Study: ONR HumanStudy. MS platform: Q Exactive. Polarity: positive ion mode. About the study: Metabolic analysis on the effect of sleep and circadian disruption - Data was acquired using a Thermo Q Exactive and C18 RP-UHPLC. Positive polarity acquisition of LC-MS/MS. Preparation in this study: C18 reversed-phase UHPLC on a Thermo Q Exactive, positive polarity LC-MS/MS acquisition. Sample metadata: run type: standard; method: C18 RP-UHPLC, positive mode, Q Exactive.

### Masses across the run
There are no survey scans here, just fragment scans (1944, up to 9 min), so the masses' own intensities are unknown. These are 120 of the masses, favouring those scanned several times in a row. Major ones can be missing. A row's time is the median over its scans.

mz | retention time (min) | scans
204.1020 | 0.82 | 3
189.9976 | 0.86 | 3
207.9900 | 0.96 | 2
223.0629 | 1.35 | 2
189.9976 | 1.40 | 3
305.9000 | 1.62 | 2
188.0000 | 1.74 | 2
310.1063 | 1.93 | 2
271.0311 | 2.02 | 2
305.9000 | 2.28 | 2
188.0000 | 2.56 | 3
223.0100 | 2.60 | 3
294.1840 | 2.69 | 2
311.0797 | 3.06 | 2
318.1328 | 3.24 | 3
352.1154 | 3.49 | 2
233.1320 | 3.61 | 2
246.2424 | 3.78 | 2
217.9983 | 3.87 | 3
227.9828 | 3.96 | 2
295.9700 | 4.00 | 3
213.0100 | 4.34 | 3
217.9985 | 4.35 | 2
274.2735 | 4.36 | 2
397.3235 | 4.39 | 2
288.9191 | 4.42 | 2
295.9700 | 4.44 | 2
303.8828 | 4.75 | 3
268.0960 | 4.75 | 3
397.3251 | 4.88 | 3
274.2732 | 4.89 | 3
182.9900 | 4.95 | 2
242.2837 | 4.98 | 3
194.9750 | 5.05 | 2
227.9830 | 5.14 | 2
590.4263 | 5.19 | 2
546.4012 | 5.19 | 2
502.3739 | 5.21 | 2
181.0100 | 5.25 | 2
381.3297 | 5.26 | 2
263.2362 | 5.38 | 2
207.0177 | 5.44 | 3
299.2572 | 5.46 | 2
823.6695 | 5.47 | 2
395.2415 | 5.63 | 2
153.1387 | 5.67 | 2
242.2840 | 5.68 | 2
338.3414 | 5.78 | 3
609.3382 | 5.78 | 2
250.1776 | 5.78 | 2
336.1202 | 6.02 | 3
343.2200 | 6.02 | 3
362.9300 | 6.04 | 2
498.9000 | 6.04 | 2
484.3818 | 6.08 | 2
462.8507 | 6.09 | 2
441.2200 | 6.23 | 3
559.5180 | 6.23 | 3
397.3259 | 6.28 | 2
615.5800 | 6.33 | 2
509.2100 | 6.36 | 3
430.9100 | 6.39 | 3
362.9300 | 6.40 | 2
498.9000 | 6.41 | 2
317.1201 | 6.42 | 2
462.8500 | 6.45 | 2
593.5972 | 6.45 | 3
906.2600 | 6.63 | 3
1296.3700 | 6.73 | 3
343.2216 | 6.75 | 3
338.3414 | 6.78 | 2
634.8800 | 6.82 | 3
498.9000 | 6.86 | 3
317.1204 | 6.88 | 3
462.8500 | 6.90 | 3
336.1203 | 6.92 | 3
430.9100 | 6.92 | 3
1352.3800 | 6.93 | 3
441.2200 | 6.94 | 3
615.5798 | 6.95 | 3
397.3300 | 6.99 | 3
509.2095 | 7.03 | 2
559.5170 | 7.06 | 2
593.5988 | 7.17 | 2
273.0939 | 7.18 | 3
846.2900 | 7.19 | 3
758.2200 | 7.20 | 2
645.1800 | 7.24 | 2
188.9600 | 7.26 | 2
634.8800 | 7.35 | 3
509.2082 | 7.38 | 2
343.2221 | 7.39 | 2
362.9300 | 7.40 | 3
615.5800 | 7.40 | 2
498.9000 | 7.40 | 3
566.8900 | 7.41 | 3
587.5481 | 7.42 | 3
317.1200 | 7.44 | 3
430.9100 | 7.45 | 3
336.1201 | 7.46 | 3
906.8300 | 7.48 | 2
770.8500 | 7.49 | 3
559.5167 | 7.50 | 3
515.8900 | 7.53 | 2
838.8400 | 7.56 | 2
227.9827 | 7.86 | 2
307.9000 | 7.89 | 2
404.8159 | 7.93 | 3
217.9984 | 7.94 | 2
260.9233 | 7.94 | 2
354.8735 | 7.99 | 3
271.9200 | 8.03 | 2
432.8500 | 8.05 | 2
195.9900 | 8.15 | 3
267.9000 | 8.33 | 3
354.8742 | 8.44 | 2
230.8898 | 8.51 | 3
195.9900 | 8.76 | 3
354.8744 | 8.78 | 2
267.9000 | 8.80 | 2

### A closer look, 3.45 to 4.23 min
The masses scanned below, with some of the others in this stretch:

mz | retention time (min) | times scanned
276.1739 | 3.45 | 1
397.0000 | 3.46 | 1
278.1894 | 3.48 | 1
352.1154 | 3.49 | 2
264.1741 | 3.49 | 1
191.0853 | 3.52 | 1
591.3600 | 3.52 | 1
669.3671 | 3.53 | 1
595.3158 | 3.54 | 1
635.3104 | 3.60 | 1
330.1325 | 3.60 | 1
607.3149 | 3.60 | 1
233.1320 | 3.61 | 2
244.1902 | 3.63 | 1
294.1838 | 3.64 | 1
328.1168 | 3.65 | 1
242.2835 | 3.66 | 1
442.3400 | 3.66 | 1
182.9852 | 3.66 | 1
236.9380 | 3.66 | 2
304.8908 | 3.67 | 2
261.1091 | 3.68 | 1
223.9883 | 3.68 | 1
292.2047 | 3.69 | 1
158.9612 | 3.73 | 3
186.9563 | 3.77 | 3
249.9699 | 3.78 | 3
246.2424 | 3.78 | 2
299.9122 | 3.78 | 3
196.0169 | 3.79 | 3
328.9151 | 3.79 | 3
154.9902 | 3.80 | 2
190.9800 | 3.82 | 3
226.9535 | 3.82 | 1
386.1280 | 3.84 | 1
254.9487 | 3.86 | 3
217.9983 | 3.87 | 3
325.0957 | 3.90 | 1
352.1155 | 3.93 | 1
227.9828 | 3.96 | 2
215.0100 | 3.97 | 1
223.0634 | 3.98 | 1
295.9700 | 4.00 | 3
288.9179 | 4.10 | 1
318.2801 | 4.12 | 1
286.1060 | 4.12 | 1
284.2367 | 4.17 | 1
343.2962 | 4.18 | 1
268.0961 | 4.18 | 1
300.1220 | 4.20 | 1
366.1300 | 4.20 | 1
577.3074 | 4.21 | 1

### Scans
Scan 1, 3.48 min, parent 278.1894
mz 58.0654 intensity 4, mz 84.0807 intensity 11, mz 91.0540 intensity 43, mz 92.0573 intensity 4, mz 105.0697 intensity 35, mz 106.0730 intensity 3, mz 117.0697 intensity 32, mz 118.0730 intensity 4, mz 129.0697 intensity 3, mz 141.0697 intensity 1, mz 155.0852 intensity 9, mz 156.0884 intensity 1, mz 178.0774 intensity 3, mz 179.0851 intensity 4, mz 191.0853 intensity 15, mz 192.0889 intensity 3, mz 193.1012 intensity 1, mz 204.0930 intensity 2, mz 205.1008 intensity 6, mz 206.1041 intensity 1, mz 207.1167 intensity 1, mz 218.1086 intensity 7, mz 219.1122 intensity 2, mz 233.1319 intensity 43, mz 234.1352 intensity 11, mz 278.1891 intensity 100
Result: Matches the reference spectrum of Amitriptyline. Formula C20H23N, ion [M+H]+, structure c12ccccc1CCc1ccccc1C2=CCCN(C)C. Belongs to Benzenoids / Dibenzocycloheptenes.

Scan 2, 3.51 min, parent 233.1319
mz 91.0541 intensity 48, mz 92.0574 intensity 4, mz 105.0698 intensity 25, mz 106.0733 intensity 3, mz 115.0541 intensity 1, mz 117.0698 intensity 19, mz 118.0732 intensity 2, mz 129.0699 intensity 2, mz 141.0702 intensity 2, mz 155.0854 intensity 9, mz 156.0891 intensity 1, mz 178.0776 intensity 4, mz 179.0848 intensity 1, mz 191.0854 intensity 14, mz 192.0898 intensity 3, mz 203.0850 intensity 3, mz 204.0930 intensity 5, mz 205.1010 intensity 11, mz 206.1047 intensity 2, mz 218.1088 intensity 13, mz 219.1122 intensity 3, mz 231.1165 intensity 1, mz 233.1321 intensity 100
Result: Composition C18H17+; not identified further.

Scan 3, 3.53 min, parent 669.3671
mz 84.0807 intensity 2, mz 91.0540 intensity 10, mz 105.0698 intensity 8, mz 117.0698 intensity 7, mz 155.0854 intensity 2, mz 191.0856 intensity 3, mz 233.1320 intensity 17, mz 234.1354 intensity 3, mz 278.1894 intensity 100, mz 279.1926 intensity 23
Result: Composition C42H50N2NaO4+; not identified further.
Chance of each structure for C21H25NO2 [2M+Na]+:
- 15% CN(C)CCCC1(OC=O)c2ccccc2CCc2ccccc21 (in silico)
- 85% none of these

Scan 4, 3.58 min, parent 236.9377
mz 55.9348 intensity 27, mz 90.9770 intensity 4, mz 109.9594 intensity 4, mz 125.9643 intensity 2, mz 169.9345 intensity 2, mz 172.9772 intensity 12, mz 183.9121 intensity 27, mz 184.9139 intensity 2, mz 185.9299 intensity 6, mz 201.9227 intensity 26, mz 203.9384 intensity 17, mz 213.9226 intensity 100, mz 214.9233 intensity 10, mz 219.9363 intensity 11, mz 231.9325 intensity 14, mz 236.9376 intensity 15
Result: Reads as inorganic or metal-containing ion.

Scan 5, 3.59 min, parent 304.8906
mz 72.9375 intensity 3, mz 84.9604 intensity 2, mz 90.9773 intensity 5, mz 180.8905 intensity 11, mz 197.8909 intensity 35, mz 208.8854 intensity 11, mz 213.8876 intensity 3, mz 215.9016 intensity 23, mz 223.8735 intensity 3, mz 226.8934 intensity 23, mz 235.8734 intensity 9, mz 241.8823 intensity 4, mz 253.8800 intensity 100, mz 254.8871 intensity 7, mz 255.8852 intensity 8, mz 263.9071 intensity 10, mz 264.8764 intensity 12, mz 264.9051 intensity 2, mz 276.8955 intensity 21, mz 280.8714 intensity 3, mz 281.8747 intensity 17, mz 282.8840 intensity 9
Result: Reads as inorganic or metal-containing ion.

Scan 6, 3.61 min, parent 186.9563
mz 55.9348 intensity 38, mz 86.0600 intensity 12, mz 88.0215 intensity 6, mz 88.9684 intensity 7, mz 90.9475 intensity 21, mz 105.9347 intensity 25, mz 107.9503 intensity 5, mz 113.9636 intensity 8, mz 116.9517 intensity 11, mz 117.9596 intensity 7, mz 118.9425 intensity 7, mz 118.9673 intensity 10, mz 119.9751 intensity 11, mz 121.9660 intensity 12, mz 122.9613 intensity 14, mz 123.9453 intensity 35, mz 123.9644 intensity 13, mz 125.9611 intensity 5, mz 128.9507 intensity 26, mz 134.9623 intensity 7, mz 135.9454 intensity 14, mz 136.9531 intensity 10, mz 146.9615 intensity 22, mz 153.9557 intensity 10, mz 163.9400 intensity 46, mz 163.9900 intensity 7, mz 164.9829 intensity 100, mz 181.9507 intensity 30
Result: Reads as inorganic or metal-containing ion.

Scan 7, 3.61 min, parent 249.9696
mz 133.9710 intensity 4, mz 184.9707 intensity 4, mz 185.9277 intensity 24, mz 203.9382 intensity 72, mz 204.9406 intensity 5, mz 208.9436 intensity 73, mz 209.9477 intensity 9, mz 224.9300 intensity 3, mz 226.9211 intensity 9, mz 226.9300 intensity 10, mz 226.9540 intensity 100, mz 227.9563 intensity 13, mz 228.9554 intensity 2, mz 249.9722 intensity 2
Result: Reads as inorganic or metal-containing ion.

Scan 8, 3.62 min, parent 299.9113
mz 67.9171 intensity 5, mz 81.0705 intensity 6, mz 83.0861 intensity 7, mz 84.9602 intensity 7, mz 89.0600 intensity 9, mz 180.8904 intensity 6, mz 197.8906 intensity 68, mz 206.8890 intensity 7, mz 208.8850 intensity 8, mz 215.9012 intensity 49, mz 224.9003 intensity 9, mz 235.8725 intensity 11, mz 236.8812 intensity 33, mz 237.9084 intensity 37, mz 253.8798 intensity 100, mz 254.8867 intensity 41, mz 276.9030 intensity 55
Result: Reads as inorganic or metal-containing ion.

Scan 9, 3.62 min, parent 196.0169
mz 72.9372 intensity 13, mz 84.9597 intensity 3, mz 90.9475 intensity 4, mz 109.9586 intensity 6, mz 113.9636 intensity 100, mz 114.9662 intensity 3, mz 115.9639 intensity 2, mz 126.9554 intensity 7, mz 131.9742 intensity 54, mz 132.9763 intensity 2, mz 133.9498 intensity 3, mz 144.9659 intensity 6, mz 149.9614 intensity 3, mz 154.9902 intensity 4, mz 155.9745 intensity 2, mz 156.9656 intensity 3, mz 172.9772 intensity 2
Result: Reads as inorganic or metal-containing ion.

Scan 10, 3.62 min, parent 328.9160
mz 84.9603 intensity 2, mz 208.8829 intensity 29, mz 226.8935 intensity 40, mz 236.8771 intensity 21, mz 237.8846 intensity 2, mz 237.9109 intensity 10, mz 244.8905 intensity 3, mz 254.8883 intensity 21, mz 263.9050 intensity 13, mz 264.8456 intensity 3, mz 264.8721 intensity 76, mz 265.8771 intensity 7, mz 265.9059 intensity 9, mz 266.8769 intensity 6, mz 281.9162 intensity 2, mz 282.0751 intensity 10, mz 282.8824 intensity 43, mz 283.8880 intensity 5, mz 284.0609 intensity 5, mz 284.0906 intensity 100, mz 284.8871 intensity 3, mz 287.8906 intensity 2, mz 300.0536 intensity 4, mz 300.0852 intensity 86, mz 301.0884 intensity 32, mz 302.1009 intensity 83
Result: Reads as inorganic or metal-containing ion.

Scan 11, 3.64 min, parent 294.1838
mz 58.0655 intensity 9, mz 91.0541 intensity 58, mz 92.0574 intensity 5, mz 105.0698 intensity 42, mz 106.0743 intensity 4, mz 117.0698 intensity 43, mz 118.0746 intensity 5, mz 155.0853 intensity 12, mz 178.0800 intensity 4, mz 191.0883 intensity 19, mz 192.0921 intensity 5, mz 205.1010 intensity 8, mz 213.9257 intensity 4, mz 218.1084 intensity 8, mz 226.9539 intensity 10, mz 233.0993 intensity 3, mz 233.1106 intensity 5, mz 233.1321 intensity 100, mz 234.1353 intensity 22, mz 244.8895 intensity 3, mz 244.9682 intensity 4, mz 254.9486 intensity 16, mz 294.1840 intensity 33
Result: Composition C20H24NO+; not identified further. Class: Dibenzocycloheptenes.

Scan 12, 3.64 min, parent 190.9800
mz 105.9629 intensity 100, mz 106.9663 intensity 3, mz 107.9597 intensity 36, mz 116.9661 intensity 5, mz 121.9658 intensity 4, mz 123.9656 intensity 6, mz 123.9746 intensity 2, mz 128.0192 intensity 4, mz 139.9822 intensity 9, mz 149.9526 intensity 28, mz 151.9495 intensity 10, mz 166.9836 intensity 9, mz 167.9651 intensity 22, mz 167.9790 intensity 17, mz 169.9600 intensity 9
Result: Reads as inorganic or metal-containing ion.

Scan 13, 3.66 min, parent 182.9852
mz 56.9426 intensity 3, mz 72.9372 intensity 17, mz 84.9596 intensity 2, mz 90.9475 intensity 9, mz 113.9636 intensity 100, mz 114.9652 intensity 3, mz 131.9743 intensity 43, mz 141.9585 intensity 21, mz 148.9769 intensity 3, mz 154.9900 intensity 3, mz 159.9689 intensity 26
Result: Reads as inorganic or metal-containing ion.

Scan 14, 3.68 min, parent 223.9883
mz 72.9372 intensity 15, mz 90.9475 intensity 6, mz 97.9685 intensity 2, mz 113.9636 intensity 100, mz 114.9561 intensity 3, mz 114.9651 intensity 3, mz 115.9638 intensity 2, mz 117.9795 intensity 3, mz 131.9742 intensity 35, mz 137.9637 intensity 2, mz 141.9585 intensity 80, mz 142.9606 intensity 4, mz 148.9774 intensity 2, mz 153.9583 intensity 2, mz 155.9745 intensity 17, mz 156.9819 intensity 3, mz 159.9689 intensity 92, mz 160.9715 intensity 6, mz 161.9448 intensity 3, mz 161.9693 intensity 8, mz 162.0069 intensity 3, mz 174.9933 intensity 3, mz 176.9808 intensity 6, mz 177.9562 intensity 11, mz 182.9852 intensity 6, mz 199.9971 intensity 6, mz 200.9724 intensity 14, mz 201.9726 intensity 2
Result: Reads as inorganic or metal-containing ion.

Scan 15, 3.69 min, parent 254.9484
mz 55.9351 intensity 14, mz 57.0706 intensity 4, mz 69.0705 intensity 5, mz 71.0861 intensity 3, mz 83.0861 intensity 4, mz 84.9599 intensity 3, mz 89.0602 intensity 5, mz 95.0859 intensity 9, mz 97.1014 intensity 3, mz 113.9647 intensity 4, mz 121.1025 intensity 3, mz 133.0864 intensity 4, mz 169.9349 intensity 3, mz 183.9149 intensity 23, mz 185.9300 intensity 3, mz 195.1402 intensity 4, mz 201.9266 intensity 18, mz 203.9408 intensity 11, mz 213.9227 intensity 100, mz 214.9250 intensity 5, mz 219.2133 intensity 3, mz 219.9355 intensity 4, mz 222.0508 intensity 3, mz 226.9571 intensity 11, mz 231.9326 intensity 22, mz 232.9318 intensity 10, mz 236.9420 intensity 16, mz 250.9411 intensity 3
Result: Reads as inorganic or metal-containing ion.

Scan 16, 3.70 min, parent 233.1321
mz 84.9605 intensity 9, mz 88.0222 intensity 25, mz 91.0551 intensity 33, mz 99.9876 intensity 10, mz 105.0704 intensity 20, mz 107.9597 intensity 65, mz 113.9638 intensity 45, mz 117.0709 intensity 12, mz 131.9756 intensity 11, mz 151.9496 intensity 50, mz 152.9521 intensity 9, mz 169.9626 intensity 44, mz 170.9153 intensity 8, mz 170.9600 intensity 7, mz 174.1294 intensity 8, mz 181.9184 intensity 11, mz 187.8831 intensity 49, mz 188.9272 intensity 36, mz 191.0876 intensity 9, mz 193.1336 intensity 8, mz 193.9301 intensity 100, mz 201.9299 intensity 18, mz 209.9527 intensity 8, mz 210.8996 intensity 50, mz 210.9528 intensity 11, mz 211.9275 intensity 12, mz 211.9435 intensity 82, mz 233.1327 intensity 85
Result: Composition C18H17+; not identified further. This scan alone may not settle the call. Much of the strong signal is not assigned to this ion.

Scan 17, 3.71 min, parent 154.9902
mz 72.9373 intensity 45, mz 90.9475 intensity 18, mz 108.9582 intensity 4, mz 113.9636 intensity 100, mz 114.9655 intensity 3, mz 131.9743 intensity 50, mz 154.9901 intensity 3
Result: Reads as inorganic or metal-containing ion.

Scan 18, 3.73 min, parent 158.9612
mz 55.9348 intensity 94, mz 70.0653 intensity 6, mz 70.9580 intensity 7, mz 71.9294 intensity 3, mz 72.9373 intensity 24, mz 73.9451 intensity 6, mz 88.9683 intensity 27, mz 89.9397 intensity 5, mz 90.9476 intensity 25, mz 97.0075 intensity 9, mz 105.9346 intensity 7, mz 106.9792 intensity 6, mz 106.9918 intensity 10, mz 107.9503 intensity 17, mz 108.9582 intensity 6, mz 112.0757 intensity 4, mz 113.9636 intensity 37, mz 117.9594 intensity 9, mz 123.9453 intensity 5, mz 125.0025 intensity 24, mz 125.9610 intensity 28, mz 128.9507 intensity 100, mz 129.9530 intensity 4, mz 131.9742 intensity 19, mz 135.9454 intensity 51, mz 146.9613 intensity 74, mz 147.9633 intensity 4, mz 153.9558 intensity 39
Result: Reads as inorganic or metal-containing ion.

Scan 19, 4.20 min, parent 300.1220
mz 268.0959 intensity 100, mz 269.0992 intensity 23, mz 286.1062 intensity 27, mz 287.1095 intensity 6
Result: C17H18NO4+; most likely C17H17NO4 as [M+H]+. No structure assigned. Class: Coumarins and derivatives.
Chance of each structure for C17H17NO4 [M+H]+:
- 20% COC(=O)c1cc2cc3c4c(c2oc1=O)CCCN4CCC3 (in silico)
- 80% none of these

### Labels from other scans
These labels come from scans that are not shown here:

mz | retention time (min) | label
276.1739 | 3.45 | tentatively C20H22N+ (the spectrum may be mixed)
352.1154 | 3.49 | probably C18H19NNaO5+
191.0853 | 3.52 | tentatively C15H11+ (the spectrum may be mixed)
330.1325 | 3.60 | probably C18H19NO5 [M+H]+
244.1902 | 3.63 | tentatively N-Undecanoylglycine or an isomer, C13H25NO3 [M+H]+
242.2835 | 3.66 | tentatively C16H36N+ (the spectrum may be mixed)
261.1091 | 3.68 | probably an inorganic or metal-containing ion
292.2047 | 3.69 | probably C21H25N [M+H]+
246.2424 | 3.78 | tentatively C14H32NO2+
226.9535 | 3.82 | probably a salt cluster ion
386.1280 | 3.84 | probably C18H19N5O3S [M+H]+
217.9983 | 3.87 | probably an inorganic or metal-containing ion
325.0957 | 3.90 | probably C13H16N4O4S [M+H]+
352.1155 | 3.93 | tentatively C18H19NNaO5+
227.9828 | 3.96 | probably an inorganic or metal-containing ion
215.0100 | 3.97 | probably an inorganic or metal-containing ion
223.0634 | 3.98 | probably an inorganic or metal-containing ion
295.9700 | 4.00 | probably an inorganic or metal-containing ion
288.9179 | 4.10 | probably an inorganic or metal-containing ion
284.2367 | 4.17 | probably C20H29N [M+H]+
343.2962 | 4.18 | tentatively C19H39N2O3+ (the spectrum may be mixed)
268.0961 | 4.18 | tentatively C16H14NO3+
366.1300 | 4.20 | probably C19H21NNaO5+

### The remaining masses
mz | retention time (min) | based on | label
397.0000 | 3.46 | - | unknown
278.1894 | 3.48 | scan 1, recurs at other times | putatively Amitriptyline, C20H23N [M+H]+ (perhaps background, or a peak's tail)
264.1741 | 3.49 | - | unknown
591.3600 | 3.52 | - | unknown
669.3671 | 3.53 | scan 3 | C42H50N2NaO4+
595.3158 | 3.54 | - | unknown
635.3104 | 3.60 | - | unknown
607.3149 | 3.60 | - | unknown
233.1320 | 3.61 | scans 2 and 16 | C18H17+
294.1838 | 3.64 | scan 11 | C20H24NO+
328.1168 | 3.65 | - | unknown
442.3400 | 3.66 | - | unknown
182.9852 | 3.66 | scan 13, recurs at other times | probably an inorganic or metal-containing ion (perhaps background, or a peak's tail)
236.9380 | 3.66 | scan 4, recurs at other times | probably an inorganic or metal-containing ion (perhaps background, or a peak's tail)
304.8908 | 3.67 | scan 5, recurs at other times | probably an inorganic or metal-containing ion (perhaps background, or a peak's tail)
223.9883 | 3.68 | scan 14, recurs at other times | probably an inorganic or metal-containing ion (perhaps background, or a peak's tail)
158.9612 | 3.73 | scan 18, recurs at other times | probably an inorganic or metal-containing ion (perhaps background, or a peak's tail)
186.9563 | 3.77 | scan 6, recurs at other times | probably an inorganic or metal-containing ion (perhaps background, or a peak's tail)
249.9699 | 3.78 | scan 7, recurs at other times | probably an inorganic or metal-containing ion (perhaps background, or a peak's tail)
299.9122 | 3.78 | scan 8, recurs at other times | probably an inorganic or metal-containing ion (perhaps background, or a peak's tail)
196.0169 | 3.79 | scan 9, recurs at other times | probably an inorganic or metal-containing ion (perhaps background, or a peak's tail)
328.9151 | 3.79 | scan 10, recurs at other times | probably an inorganic or metal-containing ion (perhaps background, or a peak's tail)
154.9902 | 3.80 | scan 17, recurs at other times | probably an inorganic or metal-containing ion (perhaps background, or a peak's tail)
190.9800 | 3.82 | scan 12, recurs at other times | probably an inorganic or metal-containing ion (perhaps background, or a peak's tail)
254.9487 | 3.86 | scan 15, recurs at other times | probably an inorganic or metal-containing ion (perhaps background, or a peak's tail)
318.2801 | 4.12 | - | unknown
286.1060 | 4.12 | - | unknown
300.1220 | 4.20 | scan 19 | probably C17H17NO4 [M+H]+
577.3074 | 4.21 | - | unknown